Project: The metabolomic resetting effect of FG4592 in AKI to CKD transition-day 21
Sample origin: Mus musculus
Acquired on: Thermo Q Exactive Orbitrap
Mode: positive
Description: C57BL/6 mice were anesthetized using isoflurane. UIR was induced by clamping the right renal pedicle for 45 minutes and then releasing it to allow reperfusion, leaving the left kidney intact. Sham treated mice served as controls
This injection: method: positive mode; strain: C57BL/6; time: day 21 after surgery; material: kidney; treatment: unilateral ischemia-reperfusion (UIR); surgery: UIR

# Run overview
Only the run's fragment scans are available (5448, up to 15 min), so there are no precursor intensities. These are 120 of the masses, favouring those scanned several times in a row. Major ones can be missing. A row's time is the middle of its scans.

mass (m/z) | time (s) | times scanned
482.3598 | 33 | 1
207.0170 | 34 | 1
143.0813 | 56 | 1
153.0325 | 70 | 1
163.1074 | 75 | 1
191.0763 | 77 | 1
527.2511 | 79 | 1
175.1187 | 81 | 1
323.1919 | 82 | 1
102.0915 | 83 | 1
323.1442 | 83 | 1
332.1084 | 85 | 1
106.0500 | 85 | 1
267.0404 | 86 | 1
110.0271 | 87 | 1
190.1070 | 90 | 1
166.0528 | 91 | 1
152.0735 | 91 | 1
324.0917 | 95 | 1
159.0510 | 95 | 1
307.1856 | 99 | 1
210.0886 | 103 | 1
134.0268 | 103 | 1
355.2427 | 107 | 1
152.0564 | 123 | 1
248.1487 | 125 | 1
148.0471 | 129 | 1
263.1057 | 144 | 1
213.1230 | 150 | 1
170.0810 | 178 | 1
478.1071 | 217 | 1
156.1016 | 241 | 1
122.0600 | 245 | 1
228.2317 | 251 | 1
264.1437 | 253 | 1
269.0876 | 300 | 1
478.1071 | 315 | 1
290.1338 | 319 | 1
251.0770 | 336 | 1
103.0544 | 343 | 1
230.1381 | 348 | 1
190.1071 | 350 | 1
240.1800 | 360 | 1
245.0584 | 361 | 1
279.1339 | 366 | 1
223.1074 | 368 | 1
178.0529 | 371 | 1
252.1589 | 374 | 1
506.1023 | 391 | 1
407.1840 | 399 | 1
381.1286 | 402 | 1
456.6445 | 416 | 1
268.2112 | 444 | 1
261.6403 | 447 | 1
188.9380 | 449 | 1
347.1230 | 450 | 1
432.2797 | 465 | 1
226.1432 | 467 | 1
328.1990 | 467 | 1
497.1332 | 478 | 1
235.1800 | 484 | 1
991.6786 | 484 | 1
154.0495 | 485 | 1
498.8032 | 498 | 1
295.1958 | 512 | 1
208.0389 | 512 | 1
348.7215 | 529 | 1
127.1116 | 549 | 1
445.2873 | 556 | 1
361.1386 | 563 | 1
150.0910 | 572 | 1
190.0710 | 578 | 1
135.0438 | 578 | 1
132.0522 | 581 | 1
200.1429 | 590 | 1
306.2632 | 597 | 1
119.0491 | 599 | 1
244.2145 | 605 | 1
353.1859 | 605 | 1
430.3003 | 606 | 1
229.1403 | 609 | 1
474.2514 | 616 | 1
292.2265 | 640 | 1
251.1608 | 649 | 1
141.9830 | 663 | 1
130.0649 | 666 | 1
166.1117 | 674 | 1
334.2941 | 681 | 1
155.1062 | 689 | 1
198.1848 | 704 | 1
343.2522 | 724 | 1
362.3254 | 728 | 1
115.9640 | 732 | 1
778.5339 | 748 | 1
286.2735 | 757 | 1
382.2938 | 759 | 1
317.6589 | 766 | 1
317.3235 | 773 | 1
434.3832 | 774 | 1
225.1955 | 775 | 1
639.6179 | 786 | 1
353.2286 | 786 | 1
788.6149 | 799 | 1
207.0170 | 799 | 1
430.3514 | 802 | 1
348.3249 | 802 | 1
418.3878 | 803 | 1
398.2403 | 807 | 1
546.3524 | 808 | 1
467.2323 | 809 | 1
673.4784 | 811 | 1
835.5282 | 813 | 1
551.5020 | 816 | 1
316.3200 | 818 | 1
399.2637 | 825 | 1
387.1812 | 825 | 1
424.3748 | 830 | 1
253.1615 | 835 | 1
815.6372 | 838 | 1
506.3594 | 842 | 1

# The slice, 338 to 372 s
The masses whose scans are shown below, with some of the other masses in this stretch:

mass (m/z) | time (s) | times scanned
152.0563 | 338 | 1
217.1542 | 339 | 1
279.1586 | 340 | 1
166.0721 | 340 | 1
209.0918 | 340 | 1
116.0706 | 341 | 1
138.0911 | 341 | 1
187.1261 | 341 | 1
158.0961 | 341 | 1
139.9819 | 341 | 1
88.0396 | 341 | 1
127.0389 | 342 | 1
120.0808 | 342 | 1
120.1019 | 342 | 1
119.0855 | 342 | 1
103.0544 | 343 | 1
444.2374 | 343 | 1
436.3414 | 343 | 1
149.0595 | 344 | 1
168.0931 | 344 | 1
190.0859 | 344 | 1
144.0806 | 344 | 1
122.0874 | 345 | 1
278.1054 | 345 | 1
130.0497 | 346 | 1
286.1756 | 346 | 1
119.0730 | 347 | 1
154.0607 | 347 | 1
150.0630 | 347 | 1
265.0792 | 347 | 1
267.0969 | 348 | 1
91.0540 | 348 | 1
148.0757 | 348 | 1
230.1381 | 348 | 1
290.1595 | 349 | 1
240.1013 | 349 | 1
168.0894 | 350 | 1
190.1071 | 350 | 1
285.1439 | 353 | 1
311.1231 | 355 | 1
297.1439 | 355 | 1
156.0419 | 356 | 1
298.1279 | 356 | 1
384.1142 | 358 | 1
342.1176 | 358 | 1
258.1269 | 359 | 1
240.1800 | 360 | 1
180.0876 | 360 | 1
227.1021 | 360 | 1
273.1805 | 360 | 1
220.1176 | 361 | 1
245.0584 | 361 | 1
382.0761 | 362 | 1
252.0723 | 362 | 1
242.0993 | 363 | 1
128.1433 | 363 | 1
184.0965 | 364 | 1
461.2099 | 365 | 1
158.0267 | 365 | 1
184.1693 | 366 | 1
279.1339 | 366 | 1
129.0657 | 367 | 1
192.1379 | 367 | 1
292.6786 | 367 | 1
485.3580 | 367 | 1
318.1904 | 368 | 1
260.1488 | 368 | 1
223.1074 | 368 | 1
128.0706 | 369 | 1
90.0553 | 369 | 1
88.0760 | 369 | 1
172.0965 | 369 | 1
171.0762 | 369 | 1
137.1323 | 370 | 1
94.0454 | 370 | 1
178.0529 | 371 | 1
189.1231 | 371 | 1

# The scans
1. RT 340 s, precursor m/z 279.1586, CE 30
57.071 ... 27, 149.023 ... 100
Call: Tentatively Dibutyl phthalate, CCCCOC(=O)c1ccccc1C(=O)OCCCC or a related isomer (C16H22O4, [M+H]+). Confidence 0.55.
Annotated peaks:
57.071: C4H9+
149.023: C8H5O3+

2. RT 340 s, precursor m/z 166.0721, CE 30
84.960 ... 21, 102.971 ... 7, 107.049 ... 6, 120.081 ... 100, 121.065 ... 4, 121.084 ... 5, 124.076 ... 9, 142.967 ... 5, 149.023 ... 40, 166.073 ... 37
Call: Best ion formula, uncertain: C6H8N5O+. The call may need more than this one scan. Some main peaks are unassigned, so the spectrum may be mixed. The spectrum may be mixed.

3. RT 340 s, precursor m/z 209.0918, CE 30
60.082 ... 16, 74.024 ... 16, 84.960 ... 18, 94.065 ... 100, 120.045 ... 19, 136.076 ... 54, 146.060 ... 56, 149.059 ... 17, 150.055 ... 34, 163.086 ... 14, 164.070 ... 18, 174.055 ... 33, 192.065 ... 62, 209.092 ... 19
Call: Tentative: Kynurenine (C10H12N2O3, [M+H]+), Nc1ccccc1C(=O)CC(N)C(=O)O, or a close isomer.
Annotated peaks:
74.024: C2H4NO2+
94.065: C6H8N+
120.045: C7H6NO+
136.076: C8H10NO+
146.060: C9H8NO+
150.055: C8H8NO2+
163.086: C9H11N2O+
164.070: C9H10NO2+
174.055: C10H8NO2+
192.065: C10H10NO3+
209.092: C10H13N2O3+ (precursor)

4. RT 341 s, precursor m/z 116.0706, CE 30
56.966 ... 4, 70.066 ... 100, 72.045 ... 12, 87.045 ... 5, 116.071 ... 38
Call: Likely Proline, O=C(O)C1CCCN1 (C5H9NO2, [M+H]+). Confidence 0.81.
Annotated peaks:
70.066: C4H8N+ pyrrolinium (proline/pyrrolidine immonium)
72.045: C3H6NO+
87.045: C4H7O2+
116.071: C5H10NO2+ (precursor)
Structure candidates for C5H9NO2 [M+H]+, most likely first:
0.81 Proline, O=C(O)C1CCCN1
0.19 other

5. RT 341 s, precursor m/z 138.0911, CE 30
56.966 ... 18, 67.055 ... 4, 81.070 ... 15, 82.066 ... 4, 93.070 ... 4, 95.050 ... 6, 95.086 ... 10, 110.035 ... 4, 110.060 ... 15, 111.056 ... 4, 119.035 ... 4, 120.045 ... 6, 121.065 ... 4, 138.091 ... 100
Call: Ion formula C8H12NO+; adduct and structure open. Confidence 0.93. The spectrum may be mixed.
Annotated peaks:
67.055: C5H7+
81.070: C6H9+
82.066: C5H8N+
93.070: C7H9+
95.050: C6H7O+
95.086: C7H11+
110.060: C6H8NO+
121.065: C8H9O+
138.091: C8H12NO+ (precursor)
Structure candidates for C8H11NO [M+H]+, most likely first:
0.08 Tyramine, NCCc1ccc(O)cc1
0.03 4-Methoxybenzylamine, COc1ccc(CN)cc1
0.89 other

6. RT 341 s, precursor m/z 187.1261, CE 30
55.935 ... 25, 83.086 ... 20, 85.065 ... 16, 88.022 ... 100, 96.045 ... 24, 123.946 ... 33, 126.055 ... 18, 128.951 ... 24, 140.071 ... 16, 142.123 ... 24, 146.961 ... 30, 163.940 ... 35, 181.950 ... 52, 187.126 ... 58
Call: Best ion formula, uncertain: C9H19N2S+. The call may need more than this one scan. Some main peaks are unassigned, so the spectrum may be mixed. The spectrum may be mixed.

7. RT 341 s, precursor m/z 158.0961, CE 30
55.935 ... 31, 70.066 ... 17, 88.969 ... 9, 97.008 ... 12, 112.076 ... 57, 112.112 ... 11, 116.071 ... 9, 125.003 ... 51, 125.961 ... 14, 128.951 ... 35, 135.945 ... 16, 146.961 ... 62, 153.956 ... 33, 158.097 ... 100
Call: Low-mass fragments fit 70.066 C4H8N+. Possible markers: 70.066 (proline immonium). No confident formula. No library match. The spectrum may be mixed.

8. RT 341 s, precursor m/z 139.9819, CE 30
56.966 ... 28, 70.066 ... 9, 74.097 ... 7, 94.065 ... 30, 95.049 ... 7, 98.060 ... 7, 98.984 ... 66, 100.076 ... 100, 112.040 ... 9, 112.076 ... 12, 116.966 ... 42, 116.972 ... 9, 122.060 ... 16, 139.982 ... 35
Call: No confident formula. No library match. The spectrum may be mixed.

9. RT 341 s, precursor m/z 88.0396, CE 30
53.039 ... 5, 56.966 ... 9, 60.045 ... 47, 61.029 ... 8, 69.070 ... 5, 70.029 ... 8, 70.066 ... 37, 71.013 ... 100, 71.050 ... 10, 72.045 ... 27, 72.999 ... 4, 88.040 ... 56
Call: Mass differences fit NH3 to 71.013, CO to 60.045. Low-mass fragments fit 72.045 C3H6NO+, 71.013 C3H3O2+, 70.029 C3H4NO+. No confident formula. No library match. The spectrum may be mixed.

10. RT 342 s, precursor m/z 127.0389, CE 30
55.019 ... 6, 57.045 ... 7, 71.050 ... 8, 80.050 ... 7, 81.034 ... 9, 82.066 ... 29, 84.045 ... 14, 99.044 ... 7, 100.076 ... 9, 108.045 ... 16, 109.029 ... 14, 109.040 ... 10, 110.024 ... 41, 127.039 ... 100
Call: Best ion formula, uncertain: C6H7O3+. The spectrum may be mixed.

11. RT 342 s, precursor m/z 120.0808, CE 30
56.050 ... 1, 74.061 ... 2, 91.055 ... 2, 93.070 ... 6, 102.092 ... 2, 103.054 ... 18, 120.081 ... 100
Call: Ion formula C8H10N+; adduct and structure open. Confidence 1.00.
Annotated peaks:
56.050: C3H6N+
91.055: C7H7+
93.070: C7H9+
103.054: C8H7+
120.081: C8H10N+ (precursor)

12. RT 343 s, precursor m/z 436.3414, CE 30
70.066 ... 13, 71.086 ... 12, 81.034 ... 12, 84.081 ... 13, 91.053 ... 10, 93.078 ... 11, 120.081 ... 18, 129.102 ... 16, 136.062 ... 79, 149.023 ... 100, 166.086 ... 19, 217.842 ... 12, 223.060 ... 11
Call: Best ion formula, uncertain: C26H46NO4+. Confidence 0.86.
Annotated peaks:
71.086: C5H11+
81.034: C5H5O+
91.053: C7H7+
149.023: C8H5O3+
166.086: C9H12NO2+
Structure candidates for C26H42O4 [M+NH4]+, most likely first:
0.08 Dinonyl phthalate, CCCCCCCCCOC(=O)c1ccccc1C(=O)OCCCCCCCCC
0.04 2-(6-ethylhexadecan-7-yloxycarbonyl)benzoic acid, CCCCCCCCCC(OC(=O)c1ccccc1C(=O)O)C(CC)CCCCC
0.03 2-octadecoxycarbonylbenzoic acid, CCCCCCCCCCCCCCCCCCOC(=O)c1ccccc1C(=O)O
0.03 Octyl decyl phthalate, CCCCCCCCCCOC(=O)c1ccccc1C(=O)OCCCCCCCC
0.82 other

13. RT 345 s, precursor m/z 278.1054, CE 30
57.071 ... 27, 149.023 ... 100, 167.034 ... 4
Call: Candidate ion formulas, none certain: C11H20NO5S+, score 0.71. If right, neutral C11H19NO5S, [M+H]+. If C11H20NO5S+: assigned ions: 167.034 C8H7O4+, 149.023 C8H5O3+, 57.071 C4H9+. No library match.

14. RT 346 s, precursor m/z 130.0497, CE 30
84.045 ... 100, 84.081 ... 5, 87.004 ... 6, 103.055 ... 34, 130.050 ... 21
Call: [M+H]+ of C5H7NO3; best candidate, uncertain: Pyroglutamic acid, O=C1CCC(C(=O)O)N1. Confidence 0.68.
Annotated peaks:
84.045: C4H6NO+
130.050: C5H8NO3+ (precursor)
Structure candidates, most likely first:
0.68 Pyroglutamic acid, O=C1CCC(C(=O)O)N1 as [M+H]+
0.09 glutamic acid, NC(CCC(=O)O)C(=O)O as [M+H-H2O]+
0.23 other

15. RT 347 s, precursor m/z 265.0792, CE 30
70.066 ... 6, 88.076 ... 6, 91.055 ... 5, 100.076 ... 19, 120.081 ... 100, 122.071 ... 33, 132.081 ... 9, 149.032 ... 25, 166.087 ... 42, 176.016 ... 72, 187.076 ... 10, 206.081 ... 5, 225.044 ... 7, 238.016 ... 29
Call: [M+Na]+ of C10H14N2O5; best candidate, uncertain: Thymidine, Cc1cn(C2CC(O)C(CO)O2)c(=O)[nH]c1=O. Confidence 0.67.
Annotated peaks:
70.066: C4H8N+
88.076: C4H10NO+
91.055: C7H7+
100.076: C5H10NO+
120.081: C8H10N+
132.081: C9H10N+
149.032: C5H6N2NaO2+
166.087: C9H12NO2+
Structure candidates for C10H14N2O5 [M+Na]+, most likely first:
0.67 Thymidine, Cc1cn(C2CC(O)C(CO)O2)c(=O)[nH]c1=O
0.33 other

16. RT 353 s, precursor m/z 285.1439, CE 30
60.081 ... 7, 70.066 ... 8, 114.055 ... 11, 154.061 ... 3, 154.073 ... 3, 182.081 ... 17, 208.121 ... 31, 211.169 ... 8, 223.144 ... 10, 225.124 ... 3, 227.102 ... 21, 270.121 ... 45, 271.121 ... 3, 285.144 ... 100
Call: Best ion formula, uncertain: C13H21N2O5+. Another ion of the same compound would help confirm this. Confidence 0.71.
Annotated peaks:
60.081: C3H10N+
70.066: C4H8N+
114.055: C5H8NO2+
182.081: C9H12NO3+
208.121: C11H16N2O2+•
223.144: C12H19N2O2+
225.124: C11H17N2O3+
270.121: C12H18N2O5+•
285.144: C13H21N2O5+ (precursor)

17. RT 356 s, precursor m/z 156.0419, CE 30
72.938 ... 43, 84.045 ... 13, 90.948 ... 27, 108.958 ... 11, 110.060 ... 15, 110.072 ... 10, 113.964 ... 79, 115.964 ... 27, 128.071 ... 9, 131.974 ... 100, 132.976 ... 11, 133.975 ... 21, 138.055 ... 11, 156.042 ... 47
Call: Low-mass fragments fit 84.045 C4H6NO+. No confident formula. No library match. The spectrum may be mixed.

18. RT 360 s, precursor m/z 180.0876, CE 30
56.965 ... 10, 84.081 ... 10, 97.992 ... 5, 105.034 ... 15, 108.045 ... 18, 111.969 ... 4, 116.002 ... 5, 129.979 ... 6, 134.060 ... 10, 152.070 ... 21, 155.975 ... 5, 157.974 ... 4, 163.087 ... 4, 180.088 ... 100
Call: Best ion formula, uncertain: C7H10N5O+. The call may need more than this one scan. The spectrum may be mixed.

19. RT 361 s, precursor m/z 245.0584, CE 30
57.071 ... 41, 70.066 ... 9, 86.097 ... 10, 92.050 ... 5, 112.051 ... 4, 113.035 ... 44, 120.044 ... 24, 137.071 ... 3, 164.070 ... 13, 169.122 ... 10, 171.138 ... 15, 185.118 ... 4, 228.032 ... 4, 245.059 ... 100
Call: Low-mass fragments fit 137.071 C7H9N2O+, 113.035 C4H5N2O2+, 92.050 C6H6N+, 86.097 C5H12N+. Possible markers: 86.097 (leucine or isoleucine immonium). No confident formula. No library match.

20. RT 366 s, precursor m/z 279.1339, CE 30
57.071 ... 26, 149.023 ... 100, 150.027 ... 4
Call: Ion formula C14H19N2O4+; adduct and structure open. Confidence 0.99.
Annotated peaks:
57.071: C4H9+
149.023: C8H5O3+

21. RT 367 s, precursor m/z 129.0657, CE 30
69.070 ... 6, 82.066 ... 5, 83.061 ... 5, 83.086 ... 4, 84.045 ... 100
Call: Likely Glutamine, NC(=O)CCC(N)C(=O)O (C5H10N2O3, [M+H-H2O]+). Confidence 0.85. The spectrum may be mixed.
Annotated peaks:
83.061: C4H7N2+
84.045: C4H6NO+
Structure candidates for C5H10N2O3 [M+H-H2O]+, most likely first:
0.85 Glutamine, NC(=O)CCC(N)C(=O)O
0.15 other

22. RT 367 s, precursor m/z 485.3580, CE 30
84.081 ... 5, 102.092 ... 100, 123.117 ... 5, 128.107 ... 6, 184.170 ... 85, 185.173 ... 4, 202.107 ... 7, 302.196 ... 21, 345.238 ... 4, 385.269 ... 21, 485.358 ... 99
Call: Ion C26H49N2O6+, likely [M+H]+ of C26H48N2O6; structure open. Confidence 0.99. Likely class: Piperidines.
Annotated peaks:
84.081: C5H10N+
102.092: C5H12NO+
123.117: C9H15+
128.107: C7H14NO+
184.170: C11H22NO+
202.107: C9H16NO4+
302.196: C15H28NO5+
485.358: C26H49N2O6+ (precursor)
Structure candidates for C26H48N2O6 [M+H]+, most likely first:
0.49 CC1(C)CC(OC(=O)CCC(=O)OC2CC(C)(C)N(CCO)C(C)(C)C2)CC(C)(C)N1CCO
0.05 CCON1C(C)(C)CC(OC(=O)CCC(=O)OC2CC(C)(C)N(OCC)C(C)(C)C2)CC1(C)C
0.46 other

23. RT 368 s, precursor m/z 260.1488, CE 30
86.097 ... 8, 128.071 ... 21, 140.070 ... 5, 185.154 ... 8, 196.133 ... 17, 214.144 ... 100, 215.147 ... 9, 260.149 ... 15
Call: Ion C12H22NO5+, likely [M+H]+ of C12H21NO5; structure open. Confidence 0.96.
Annotated peaks:
86.097: C5H12N+
128.071: C6H10NO2+
140.070: C7H10NO2+
185.154: C11H21O2+
196.133: C11H18NO2+
214.144: C11H20NO3+
260.149: C12H22NO5+ (precursor)

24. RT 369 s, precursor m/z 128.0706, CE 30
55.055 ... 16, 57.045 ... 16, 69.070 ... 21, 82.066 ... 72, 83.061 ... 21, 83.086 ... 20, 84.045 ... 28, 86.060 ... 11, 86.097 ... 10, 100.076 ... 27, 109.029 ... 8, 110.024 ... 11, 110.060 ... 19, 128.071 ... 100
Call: Best ion formula, uncertain: C6H10NO2+. Confidence 0.81. The spectrum may be mixed.
Annotated peaks:
55.055: C4H7+
69.070: C5H9+
82.066: C5H8N+
84.045: C4H6NO+
86.060: C4H8NO+
100.076: C5H10NO+
110.060: C6H8NO+
128.071: C6H10NO2+ (precursor)

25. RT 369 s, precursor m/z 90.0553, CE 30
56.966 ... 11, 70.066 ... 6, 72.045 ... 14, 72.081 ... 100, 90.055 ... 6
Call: Low-mass fragments fit 72.045 C3H6NO+. No confident formula. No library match. The spectrum may be mixed.

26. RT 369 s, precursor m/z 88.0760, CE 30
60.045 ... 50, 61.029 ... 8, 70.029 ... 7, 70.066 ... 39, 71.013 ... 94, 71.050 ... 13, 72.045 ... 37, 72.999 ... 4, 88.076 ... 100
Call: Mass differences fit NH3 to 71.050, H2O to 70.066, C2H4 to 60.045. Low-mass fragments fit 72.045 C3H6NO+, 71.050 C4H7O+, 70.066 C4H8N+. Possible markers: 70.066 (proline immonium). No confident formula. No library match.

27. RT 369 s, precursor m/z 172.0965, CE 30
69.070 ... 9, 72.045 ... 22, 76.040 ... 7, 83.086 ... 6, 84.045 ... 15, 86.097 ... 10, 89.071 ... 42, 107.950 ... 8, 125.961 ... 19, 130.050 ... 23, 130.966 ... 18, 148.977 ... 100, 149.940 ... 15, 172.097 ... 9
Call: Ion formula C8H14NO3+; adduct and structure open. Another ion of the same compound would help confirm this. Some main peaks are unassigned, so the spectrum may be mixed. The spectrum may be mixed.

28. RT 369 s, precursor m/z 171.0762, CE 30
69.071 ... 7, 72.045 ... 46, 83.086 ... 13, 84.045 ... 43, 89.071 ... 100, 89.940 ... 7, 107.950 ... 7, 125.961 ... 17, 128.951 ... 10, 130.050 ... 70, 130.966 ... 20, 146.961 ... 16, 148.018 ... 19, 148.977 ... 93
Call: [M+H-H2O]+ of C7H12N2O4; best candidate, uncertain: Aceglutamide, CC(=O)NC(CCC(N)=O)C(=O)O. Confidence 0.54. The spectrum may be mixed.
Annotated peaks:
69.071: C5H9+
72.045: C3H6NO+
83.086: C6H11+
84.045: C4H6NO+
89.071: C3H9N2O+
130.050: C5H8NO3+
Structure candidates for C7H12N2O4 [M+H-H2O]+, most likely first:
0.54 Aceglutamide, CC(=O)NC(CCC(N)=O)C(=O)O
0.46 other

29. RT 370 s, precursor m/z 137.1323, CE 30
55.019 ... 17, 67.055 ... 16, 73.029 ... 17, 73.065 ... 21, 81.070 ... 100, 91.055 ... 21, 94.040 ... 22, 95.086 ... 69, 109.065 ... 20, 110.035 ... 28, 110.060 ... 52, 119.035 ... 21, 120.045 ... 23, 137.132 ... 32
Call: Ion formula C10H17+; adduct and structure open. The spectrum may be mixed.

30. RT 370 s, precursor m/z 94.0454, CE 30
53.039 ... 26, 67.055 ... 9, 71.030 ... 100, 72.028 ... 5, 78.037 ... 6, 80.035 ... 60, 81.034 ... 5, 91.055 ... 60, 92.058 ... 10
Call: No confident formula. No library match.

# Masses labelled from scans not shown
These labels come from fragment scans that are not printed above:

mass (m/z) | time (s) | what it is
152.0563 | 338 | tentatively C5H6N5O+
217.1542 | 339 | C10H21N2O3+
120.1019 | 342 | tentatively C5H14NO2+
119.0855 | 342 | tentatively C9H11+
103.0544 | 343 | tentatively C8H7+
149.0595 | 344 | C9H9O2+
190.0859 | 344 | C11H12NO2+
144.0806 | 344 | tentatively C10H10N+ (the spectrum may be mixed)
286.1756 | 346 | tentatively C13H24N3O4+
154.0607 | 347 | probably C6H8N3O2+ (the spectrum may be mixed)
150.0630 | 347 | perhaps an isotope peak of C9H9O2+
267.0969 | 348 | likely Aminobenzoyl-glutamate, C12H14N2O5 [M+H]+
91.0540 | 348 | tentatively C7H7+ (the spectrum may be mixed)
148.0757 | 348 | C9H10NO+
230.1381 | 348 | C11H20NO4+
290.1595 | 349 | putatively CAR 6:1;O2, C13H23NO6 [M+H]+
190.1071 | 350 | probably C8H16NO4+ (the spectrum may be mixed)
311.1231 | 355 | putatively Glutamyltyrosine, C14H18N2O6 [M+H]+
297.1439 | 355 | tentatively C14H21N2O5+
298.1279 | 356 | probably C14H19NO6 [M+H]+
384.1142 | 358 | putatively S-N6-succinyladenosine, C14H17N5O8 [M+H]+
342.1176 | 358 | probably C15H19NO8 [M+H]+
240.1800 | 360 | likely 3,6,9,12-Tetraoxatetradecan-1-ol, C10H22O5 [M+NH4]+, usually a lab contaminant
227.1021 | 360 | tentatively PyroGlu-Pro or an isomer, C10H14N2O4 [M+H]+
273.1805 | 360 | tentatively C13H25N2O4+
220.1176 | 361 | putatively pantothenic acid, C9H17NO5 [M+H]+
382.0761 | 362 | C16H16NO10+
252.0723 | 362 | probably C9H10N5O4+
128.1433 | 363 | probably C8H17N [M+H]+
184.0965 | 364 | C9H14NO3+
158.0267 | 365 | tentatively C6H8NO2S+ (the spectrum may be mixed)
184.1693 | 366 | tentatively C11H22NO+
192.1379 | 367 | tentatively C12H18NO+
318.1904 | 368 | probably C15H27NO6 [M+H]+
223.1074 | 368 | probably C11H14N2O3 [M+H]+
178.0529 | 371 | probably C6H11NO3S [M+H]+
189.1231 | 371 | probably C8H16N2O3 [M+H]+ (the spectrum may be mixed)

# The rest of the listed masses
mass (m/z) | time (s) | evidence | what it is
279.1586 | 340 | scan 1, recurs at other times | tentatively Dibutyl phthalate or an isomer, C16H22O4 [M+H]+, usually a lab contaminant (perhaps background, or a peak's tail)
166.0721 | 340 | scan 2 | tentatively C6H8N5O+ (the spectrum may be mixed)
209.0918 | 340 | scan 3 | tentatively Kynurenine or an isomer, C10H12N2O3 [M+H]+
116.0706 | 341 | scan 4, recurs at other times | likely Proline, C5H9NO2 [M+H]+ (perhaps background, or a peak's tail)
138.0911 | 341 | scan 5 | C8H12NO+ (the spectrum may be mixed)
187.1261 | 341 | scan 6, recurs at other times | tentatively C9H19N2S+ (the spectrum may be mixed) (perhaps background, or a peak's tail)
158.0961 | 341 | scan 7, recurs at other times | no label (perhaps background, or a peak's tail)
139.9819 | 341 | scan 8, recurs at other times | no label (perhaps background, or a peak's tail)
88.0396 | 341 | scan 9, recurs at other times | no label (perhaps background, or a peak's tail)
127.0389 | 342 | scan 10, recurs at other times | tentatively C6H7O3+ (the spectrum may be mixed) (perhaps background, or a peak's tail)
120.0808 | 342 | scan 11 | C8H10N+
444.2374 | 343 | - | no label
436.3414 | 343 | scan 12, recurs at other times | tentatively C26H46NO4+ (perhaps background, or a peak's tail)
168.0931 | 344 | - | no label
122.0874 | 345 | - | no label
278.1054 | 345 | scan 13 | no label
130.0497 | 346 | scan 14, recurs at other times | tentatively Pyroglutamic acid, C5H7NO3 [M+H]+ (perhaps background, or a peak's tail)
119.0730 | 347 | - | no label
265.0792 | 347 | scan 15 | tentatively Thymidine, C10H14N2O5 [M+Na]+
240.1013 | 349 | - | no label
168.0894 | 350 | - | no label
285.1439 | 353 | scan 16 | tentatively C13H21N2O5+
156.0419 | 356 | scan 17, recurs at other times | no label (perhaps background, or a peak's tail)
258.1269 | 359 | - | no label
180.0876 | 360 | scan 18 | tentatively C7H10N5O+ (the spectrum may be mixed)
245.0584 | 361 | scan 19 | no label
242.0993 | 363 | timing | probably [M+Na]+ of the molecule that gives 220.1176 (putatively pantothenic acid)
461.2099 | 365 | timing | probably [2M+Na]+ of the molecule that gives 220.1176 (putatively pantothenic acid)
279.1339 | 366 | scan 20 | C14H19N2O4+
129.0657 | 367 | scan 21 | likely Glutamine, C5H10N2O3 [M+H-H2O]+ (the spectrum may be mixed)
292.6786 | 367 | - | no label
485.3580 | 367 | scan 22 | probably C26H48N2O6 [M+H]+
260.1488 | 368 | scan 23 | probably C12H21NO5 [M+H]+
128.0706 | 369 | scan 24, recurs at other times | tentatively C6H10NO2+ (the spectrum may be mixed) (perhaps background, or a peak's tail)
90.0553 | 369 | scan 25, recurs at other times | no label (perhaps background, or a peak's tail)
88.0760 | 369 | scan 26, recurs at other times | no label (perhaps background, or a peak's tail)
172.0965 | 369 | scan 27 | probably C8H14NO3+ (the spectrum may be mixed)
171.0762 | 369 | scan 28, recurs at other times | tentatively Aceglutamide, C7H12N2O4 [M+H-H2O]+ (the spectrum may be mixed) (perhaps background, or a peak's tail)
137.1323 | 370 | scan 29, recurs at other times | probably C10H17+ (the spectrum may be mixed) (perhaps background, or a peak's tail)
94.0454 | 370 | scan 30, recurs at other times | no label (perhaps background, or a peak's tail)

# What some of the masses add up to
- At 361 s, 3 masses probably come from one molecule, putatively pantothenic acid (C9H17NO5): 220.1176 [M+H]+, 242.0993 [M+Na]+ and 461.2099 [2M+Na]+.